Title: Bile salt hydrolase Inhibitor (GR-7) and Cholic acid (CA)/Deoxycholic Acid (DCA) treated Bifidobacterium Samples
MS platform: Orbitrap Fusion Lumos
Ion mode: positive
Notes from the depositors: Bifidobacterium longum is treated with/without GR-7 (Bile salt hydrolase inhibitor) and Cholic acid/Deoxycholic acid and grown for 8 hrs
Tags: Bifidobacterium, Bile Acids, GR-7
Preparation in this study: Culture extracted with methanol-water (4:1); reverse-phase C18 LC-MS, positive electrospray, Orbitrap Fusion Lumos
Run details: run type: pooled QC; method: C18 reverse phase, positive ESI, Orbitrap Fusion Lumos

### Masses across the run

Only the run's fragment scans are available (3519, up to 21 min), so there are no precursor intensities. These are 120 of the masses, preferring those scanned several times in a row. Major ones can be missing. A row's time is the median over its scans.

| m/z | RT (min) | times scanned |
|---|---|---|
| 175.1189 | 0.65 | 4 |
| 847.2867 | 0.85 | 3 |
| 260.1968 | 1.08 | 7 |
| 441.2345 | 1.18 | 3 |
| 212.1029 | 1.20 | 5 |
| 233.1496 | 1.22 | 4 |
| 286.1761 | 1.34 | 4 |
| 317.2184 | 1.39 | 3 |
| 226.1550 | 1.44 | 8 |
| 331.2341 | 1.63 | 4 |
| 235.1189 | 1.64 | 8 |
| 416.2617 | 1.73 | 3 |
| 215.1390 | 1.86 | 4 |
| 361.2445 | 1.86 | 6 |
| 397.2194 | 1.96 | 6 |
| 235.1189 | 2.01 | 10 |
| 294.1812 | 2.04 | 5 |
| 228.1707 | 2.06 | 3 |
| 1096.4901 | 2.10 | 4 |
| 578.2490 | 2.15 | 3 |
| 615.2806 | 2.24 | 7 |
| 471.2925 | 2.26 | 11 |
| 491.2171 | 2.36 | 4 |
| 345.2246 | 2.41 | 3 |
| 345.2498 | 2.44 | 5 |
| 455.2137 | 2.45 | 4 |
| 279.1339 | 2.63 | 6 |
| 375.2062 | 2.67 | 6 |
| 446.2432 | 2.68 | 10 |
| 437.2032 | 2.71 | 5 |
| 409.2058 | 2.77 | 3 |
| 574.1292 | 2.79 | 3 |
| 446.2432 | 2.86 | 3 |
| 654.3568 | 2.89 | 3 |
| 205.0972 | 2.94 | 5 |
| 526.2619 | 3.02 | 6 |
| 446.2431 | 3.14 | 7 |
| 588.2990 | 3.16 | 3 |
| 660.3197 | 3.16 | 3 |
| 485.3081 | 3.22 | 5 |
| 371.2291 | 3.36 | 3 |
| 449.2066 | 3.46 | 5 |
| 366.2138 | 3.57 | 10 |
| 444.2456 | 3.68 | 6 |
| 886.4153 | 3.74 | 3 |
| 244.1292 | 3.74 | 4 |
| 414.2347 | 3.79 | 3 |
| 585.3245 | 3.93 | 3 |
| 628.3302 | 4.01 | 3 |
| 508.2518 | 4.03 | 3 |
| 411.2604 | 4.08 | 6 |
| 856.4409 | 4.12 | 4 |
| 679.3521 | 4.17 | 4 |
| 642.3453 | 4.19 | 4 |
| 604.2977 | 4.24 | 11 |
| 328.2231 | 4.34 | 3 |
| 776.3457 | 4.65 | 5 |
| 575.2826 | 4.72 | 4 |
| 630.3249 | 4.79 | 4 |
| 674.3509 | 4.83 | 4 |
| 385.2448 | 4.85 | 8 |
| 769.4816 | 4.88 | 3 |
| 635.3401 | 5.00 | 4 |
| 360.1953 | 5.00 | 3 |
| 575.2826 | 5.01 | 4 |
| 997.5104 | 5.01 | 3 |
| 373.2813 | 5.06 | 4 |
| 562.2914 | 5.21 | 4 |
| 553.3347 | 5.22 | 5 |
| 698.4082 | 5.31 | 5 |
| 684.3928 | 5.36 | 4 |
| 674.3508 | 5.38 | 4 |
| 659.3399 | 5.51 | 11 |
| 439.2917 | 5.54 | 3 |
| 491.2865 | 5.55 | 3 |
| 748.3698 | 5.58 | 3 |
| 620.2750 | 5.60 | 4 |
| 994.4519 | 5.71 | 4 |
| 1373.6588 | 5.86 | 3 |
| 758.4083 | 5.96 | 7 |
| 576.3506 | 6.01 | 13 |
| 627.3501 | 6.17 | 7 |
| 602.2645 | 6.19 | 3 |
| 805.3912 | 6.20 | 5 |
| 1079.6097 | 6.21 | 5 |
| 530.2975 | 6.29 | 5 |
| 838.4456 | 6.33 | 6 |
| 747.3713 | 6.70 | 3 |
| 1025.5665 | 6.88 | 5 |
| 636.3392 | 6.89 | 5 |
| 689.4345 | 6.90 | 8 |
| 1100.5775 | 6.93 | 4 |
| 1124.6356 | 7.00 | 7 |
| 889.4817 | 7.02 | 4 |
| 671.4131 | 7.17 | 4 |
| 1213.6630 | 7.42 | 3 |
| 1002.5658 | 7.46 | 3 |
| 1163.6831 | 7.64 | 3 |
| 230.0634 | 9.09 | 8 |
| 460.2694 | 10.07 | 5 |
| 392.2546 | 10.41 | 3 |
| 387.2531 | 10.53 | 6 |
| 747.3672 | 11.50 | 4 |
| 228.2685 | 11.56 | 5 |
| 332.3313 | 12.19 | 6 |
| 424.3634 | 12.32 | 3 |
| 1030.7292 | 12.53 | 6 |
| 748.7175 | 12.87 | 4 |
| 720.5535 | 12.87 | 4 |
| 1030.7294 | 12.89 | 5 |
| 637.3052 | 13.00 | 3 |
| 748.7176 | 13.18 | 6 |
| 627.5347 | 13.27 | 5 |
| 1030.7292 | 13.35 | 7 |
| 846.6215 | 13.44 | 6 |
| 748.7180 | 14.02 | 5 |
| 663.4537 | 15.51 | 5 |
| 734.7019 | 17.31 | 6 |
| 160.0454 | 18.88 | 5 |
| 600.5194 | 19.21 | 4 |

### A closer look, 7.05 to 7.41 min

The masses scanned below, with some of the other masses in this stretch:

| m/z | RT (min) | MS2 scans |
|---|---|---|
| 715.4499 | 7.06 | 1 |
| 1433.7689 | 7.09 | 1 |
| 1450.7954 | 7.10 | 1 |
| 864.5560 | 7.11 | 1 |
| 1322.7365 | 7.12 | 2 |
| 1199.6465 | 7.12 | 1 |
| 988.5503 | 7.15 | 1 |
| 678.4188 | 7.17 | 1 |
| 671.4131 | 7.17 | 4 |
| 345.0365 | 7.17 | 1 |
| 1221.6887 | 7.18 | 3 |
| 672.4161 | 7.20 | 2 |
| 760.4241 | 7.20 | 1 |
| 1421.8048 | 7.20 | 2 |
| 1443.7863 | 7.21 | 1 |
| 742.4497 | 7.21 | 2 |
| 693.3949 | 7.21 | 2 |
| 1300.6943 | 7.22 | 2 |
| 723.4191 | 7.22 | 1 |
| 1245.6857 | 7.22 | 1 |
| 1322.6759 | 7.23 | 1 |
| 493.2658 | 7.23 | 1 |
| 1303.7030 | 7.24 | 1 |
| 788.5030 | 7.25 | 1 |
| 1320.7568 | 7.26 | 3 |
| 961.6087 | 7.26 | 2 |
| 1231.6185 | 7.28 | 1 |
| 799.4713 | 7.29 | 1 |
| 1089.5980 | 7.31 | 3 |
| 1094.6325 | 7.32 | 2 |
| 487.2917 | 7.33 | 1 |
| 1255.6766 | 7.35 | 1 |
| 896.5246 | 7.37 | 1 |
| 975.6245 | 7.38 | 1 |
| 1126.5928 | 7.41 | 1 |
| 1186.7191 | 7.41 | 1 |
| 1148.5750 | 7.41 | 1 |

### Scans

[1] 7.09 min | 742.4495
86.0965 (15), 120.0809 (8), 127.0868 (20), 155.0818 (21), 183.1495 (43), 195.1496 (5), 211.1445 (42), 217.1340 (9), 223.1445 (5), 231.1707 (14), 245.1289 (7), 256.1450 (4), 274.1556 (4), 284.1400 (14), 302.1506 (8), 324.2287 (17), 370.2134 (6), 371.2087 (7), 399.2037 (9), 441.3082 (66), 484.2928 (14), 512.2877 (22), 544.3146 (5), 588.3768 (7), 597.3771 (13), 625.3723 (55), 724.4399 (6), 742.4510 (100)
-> Tentatively CCC(C)C(NC(=O)C1CCCN1C(=O)C(Cc1ccccc1)NC(=O)C1CCCN1C(=O)CN)C(=O)NC(CC(C)C)C(=O)NC(C(=O)O)C(C)C or a related isomer (C38H59N7O8, [M+H]+). Class: Polypeptides.
Peak assignments:
742.4510 = precursor
724.4399 = C38H58N7O7+ (H2O lost)
399.2037 = C23H29NO5+•
371.2087 = C22H29NO4+•
324.2287 = C17H30N3O3+
302.1506 = C16H20N3O3+
284.1400 = C16H18N3O2+
274.1556 = C15H20N3O2+
256.1450 = C15H18N3O+
245.1289 = C14H17N2O2+
231.1707 = C11H23N2O3+
223.1445 = C12H19N2O2+
217.1340 = C13H17N2O+
211.1445 = C11H19N2O2+
195.1496 = C11H19N2O+
183.1495 = C10H19N2O+
155.0818 = C7H11N2O2+
127.0868 = C6H11N2O+
120.0809 = C8H10N+
86.0965 = C5H12N+
Candidates for C38H59N7O8 [M+H]+, with the chance of each:
CCC(C)C(NC(=O)C1CCCN1C(=O)C(Cc1ccccc1)NC(=O)C1CCCN1C(=O)CN)C(=O)NC(CC(C)C)C(=O)NC(C(=O)O)C(C)C: 0.20
CCC(C)C(NC(=O)C(NC(=O)C1CCCN1C(=O)C(Cc1ccccc1)NC(=O)C1CCCN1C(=O)CN)C(C)CC)C(=O)NC(C(=O)O)C(C)C: 0.19
not listed: 0.61

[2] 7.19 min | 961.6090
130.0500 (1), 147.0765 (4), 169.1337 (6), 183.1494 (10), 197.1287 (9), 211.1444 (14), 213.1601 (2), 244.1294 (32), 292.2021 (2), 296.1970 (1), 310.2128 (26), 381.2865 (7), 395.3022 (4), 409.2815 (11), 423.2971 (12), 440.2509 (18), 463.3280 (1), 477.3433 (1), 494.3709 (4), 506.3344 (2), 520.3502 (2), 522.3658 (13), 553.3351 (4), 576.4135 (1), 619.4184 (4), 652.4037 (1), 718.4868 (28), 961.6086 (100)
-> Tentative composition C47H81N10O11+.
Peak assignments:
961.6086 = precursor
395.3022 = C21H39N4O3+
381.2865 = C20H37N4O3+
310.2128 = C16H28N3O3+
296.1970 = C15H26N3O3+
292.2021 = C16H26N3O2+
213.1601 = C11H21N2O2+
211.1444 = C11H19N2O2+
197.1287 = C10H17N2O2+
183.1494 = C10H19N2O+
169.1337 = C9H17N2O+
147.0765 = C5H11N2O3+
130.0500 = C5H8NO3+

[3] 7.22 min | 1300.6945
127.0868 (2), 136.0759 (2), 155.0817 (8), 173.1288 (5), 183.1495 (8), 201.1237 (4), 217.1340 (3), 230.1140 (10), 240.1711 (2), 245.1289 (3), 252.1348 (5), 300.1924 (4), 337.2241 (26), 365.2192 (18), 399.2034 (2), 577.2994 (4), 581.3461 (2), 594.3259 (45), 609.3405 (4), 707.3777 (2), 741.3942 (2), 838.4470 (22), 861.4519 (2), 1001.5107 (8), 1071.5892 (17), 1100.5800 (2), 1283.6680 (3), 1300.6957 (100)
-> Tentative composition C64H94N13O16+.
Peak assignments:
1300.6957 = precursor
1283.6680 = C64H91N12O16+ (NH3 lost)
365.2192 = C19H25N8+
337.2241 = C17H29N4O3+
252.1348 = C12H18N3O3+
245.1289 = C14H17N2O2+
240.1711 = C12H22N3O2+
217.1340 = C13H17N2O+
201.1237 = C9H17N2O3+
183.1495 = C10H19N2O+
173.1288 = C8H17N2O2+
155.0817 = C7H11N2O2+
136.0759 = C8H10NO+
127.0868 = C6H11N2O+

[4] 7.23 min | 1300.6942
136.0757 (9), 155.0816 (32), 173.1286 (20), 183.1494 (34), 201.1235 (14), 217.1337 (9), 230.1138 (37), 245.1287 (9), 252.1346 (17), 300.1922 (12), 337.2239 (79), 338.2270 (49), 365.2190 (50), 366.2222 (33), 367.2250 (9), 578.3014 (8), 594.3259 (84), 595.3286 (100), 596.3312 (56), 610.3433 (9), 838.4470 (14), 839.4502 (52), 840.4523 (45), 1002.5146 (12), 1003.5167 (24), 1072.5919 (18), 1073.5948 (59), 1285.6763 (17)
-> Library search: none. No formula scored well. By mass alone: 173.1286 C8H17N2O2+, 155.0816 C7H11N2O2+, 136.0757 C8H10NO+.

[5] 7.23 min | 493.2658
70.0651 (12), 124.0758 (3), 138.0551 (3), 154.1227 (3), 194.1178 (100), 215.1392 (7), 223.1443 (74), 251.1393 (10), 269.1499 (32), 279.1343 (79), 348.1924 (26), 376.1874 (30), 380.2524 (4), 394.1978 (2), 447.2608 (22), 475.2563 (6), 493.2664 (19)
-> Ion C24H37N4O7+, likely [M+H]+ of C24H36N4O7; structure open.
Peak assignments:
493.2664 = precursor
447.2608 = C23H35N4O5+ (CH2O2 lost)
348.1924 = C18H26N3O4+
279.1343 = C14H19N2O4+
269.1499 = C13H21N2O4+
251.1393 = C13H19N2O3+
223.1443 = C12H19N2O2+
215.1392 = C10H19N2O3+
194.1178 = C11H16NO2+
70.0651 = C4H8N+

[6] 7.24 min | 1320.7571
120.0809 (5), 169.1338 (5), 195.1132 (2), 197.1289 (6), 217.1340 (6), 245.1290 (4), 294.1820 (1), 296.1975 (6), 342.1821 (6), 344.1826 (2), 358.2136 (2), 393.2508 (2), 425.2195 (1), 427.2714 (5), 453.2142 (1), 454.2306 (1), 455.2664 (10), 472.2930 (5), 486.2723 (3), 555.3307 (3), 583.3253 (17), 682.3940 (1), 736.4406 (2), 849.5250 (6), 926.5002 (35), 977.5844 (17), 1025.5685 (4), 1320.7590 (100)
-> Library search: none. No formula scored well. By mass alone: 169.1338 C9H17N2O+, 120.0809 C8H10N+.

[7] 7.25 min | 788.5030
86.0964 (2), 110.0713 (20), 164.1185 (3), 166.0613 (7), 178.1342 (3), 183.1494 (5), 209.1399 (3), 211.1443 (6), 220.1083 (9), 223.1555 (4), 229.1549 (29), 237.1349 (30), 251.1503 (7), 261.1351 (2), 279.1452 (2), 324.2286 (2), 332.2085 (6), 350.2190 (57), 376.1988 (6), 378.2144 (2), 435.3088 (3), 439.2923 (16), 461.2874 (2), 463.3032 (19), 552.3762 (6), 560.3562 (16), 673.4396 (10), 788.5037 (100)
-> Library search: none. No formula scored well. By mass alone: 164.1185 C9H14N3+, 110.0713 C5H8N3+.

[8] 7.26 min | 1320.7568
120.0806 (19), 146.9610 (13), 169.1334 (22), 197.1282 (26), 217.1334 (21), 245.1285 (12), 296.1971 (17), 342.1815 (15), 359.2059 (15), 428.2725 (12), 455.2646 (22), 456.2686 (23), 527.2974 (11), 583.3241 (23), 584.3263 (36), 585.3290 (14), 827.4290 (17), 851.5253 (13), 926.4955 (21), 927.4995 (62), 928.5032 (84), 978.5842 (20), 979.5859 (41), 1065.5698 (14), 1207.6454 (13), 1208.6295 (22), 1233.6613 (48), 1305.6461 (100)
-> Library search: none. No formula scored well. By mass alone: 169.1334 C9H17N2O+, 120.0806 C8H10N+.

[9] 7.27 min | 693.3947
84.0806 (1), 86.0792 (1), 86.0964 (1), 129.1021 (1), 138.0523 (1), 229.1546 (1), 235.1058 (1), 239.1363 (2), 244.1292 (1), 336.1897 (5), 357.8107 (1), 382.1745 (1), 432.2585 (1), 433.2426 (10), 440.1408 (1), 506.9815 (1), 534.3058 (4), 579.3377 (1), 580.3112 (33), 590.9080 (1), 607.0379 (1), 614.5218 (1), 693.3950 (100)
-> Ion C35H54N6NaO7+, likely [M+Na]+ of C35H54N6O7; structure open. Class: Polypeptides.
Peak assignments:
693.3950 = precursor
433.2426 = C20H34N4NaO5+
336.1897 = C15H27N3NaO4+
244.1292 = C10H18N3O4+
239.1363 = C10H20N2NaO3+
235.1058 = C10H16N2NaO3+
138.0523 = C5H9NNaO2+
Candidates for C35H54N6O7 [M+Na]+, with the chance of each:
CC(C)CC(NC(=O)C(Cc1ccccc1)NC(=O)C1CCCN1C(=O)C1CCCN1C(=O)C(NC(=O)C(N)C(C)C)C(C)C)C(=O)O: 0.45
CCC(C)C(NC(=O)C(Cc1ccccc1)NC(=O)C1CCCN1C(=O)C1CCCN1C(=O)C(NC(=O)C(N)C(C)C)C(C)C)C(=O)O (in silico): 0.05
not listed: 0.50

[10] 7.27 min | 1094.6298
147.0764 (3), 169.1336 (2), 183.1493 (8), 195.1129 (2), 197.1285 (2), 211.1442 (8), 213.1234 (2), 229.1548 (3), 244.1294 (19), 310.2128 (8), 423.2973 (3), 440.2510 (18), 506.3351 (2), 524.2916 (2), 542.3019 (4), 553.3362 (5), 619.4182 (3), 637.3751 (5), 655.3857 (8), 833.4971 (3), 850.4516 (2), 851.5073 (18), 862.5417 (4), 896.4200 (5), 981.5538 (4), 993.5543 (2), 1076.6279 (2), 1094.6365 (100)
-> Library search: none. No formula scored well. By mass alone: 169.1336 C9H17N2O+, 147.0764 C5H11N2O3+.

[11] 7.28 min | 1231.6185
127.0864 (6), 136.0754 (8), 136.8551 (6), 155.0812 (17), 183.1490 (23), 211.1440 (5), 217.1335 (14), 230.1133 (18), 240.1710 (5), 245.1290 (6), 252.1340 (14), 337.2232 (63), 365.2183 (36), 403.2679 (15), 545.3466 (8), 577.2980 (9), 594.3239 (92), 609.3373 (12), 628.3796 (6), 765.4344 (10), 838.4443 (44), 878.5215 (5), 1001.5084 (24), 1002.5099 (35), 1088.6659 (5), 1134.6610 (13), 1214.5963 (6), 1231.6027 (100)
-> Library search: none. No formula scored well. By mass alone: 155.0812 C7H11N2O2+, 136.0754 C8H10NO+, 127.0864 C6H11N2O+.

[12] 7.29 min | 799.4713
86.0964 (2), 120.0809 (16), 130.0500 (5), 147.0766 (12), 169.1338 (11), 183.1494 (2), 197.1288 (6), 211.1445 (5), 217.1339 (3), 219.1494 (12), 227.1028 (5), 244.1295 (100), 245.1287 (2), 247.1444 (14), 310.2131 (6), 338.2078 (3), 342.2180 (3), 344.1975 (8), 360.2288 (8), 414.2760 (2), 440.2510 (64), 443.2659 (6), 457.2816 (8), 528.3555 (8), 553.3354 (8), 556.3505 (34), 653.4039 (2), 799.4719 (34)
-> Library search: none. No formula scored well. By mass alone: 169.1338 C9H17N2O+, 147.0766 C5H11N2O3+, 120.0809 C8H10N+.

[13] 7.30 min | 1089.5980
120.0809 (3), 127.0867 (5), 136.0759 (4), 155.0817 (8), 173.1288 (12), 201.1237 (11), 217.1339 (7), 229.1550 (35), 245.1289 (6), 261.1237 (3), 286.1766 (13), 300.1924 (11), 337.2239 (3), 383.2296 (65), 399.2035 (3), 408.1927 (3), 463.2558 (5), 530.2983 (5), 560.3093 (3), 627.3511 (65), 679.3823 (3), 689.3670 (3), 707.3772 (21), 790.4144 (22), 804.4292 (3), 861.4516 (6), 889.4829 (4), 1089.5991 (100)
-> Tentatively CCC(C)C(NC(=O)C1CCCN1C(=O)CNC(=O)C1CCCN1C(=O)C(Cc1ccccc1)NC(=O)C1CCCN1C(=O)C(Cc1ccc(O)cc1)NC(=O)C(NC(=O)C(CC(C)C)NC(=O)C(N)CO)C(C)C)C(=O)O or a related isomer (C55H80N10O13, [M+H]+).
Peak assignments:
1089.5991 = precursor
337.2239 = C17H29N4O3+
261.1237 = C14H17N2O3+
245.1289 = C14H17N2O2+
229.1550 = C11H21N2O3+
217.1339 = C13H17N2O+
201.1237 = C9H17N2O3+
173.1288 = C8H17N2O2+
155.0817 = C7H11N2O2+
136.0759 = C8H10NO+
127.0867 = C6H11N2O+
120.0809 = C8H10N+

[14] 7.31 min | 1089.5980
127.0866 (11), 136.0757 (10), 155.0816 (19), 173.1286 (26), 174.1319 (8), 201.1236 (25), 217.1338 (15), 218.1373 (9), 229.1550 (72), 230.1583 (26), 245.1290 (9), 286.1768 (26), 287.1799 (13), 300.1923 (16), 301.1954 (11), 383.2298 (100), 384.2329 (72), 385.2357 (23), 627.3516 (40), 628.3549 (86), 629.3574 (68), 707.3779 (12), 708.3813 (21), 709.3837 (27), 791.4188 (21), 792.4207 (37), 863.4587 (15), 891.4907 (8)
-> Tentatively CCC(C)C(NC(=O)C1CCCN1C(=O)CNC(=O)C1CCCN1C(=O)C(Cc1ccccc1)NC(=O)C1CCCN1C(=O)C(Cc1ccc(O)cc1)NC(=O)C(NC(=O)C(CC(C)C)NC(=O)C(N)CO)C(C)C)C(=O)O or a related isomer (C55H80N10O13, [M+H]+).
Peak assignments:
301.1954 = C23H25+
287.1799 = C22H23+
245.1290 = C14H17N2O2+
229.1550 = C11H21N2O3+
217.1338 = C13H17N2O+
201.1236 = C9H17N2O3+
173.1286 = C8H17N2O2+
155.0816 = C7H11N2O2+
136.0757 = C8H10NO+
127.0866 = C6H11N2O+

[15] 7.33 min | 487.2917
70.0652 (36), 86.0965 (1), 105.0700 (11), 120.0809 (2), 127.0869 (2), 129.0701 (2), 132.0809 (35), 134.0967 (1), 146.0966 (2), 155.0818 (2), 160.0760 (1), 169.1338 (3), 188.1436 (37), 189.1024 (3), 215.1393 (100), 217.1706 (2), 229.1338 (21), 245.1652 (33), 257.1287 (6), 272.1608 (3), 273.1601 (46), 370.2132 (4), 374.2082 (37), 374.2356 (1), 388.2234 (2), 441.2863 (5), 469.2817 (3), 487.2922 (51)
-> Ion C26H39N4O5+, likely [M+H]+ of C26H38N4O5; structure open.
Peak assignments:
487.2922 = precursor
441.2863 = C25H37N4O3+ (CH2O2 lost)
273.1601 = C16H21N2O2+
257.1287 = C15H17N2O2+
245.1652 = C15H21N2O+
229.1338 = C14H17N2O+
215.1393 = C10H19N2O3+
188.1436 = C13H18N+
132.0809 = C9H10N+
105.0700 = C8H9+
70.0652 = C4H8N+

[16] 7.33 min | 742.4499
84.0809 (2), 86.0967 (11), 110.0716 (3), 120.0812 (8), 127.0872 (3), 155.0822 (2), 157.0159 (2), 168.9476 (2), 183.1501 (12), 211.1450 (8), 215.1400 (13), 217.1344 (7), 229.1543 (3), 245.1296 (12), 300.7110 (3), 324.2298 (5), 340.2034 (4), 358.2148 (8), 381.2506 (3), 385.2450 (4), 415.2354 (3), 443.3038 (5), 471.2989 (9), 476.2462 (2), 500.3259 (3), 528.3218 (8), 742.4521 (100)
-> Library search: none. No formula scored well. By mass alone: 110.0716 C5H8N3+, 86.0967 C5H12N+, 84.0809 C5H10N+.

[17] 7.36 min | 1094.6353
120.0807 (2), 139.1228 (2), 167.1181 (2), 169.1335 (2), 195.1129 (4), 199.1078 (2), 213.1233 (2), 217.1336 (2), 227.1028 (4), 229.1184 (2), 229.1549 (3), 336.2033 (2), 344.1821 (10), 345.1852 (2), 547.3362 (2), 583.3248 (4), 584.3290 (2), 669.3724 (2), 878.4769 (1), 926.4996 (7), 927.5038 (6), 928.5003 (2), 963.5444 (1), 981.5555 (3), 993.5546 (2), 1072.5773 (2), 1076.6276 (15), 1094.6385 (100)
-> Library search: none. No formula scored well. By mass alone: 169.1335 C9H17N2O+, 167.1181 C9H15N2O+, 139.1228 C8H15N2+, 120.0807 C8H10N+.

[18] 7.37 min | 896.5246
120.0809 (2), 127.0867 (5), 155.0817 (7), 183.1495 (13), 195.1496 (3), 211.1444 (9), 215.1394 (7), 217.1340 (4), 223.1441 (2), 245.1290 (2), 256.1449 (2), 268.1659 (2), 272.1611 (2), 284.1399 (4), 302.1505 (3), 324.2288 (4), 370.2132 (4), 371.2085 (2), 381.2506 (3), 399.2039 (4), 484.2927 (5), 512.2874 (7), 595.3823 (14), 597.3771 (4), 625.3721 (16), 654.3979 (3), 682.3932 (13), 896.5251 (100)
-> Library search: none. No formula scored well. By mass alone: 155.0817 C7H11N2O2+, 127.0867 C6H11N2O+, 120.0809 C8H10N+.

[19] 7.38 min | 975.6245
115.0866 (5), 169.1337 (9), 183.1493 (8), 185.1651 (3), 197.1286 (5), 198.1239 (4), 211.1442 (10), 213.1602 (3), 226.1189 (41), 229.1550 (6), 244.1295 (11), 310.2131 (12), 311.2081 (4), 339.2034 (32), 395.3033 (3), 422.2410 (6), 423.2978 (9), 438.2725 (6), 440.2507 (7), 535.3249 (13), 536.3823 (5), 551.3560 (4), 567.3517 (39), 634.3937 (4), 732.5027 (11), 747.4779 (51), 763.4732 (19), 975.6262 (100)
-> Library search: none. No formula scored well. By mass alone: 169.1337 C9H17N2O+, 115.0866 C5H11N2O+.

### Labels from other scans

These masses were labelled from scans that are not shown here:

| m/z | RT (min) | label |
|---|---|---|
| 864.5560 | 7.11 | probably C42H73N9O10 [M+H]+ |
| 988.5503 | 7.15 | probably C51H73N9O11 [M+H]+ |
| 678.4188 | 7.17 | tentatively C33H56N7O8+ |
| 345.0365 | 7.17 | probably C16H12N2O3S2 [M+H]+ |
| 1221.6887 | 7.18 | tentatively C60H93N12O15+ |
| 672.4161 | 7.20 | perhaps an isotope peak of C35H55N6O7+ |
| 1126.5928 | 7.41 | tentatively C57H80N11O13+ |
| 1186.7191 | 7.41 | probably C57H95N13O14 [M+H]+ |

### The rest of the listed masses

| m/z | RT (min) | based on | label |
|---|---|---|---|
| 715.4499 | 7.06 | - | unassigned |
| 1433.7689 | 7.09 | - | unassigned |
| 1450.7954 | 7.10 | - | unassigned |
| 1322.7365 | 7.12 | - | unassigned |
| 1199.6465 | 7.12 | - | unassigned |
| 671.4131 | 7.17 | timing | probably [M+H]+ of the molecule that gives 693.3949 (C35H54N6O7) |
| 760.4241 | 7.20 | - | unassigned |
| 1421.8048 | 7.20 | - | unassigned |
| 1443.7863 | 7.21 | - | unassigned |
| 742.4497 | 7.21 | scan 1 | tentatively CCC(C)C(NC(=O)C1CCCN1C(=O)C(Cc1ccccc1)NC(=O)C1CCCN1C(=O)CN)C(=O)NC(CC(C)C)C(=O)NC(C(=O)O)C(C)C or an isomer, C38H59N7O8 [M+H]+ |
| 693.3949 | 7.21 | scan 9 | probably C35H54N6O7 [M+Na]+ |
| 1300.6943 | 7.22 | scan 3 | tentatively C64H94N13O16+ |
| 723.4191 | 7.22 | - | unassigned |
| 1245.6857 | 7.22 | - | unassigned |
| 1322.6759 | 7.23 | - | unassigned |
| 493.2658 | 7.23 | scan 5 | probably C24H36N4O7 [M+H]+ |
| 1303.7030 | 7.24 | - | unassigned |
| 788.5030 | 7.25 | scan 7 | unassigned |
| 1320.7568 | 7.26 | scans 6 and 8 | unassigned |
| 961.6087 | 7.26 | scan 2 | tentatively C47H81N10O11+ |
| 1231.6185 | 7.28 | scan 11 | unassigned |
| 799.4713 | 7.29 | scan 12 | unassigned |
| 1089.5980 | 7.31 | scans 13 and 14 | tentatively CCC(C)C(NC(=O)C1CCCN1C(=O)CNC(=O)C1CCCN1C(=O)C(Cc1ccccc1)NC(=O)C1CCCN1C(=O)C(Cc1ccc(O)cc1)NC(=O)C(NC(=O)C(CC(C)C)NC(=O)C(N)CO)C(C)C)C(=O)O or an isomer, C55H80N10O13 [M+H]+ |
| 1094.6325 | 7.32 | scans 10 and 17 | unassigned |
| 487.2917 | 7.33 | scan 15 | probably C26H38N4O5 [M+H]+ |
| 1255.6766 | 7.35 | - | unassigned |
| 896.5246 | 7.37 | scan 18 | unassigned |
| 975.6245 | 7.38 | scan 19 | unassigned |
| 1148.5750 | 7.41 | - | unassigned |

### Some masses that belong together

- At 7.21 min, 2 masses probably come from one molecule, C35H54N6O7: 693.3949 [M+Na]+ and 671.4131 [M+H]+.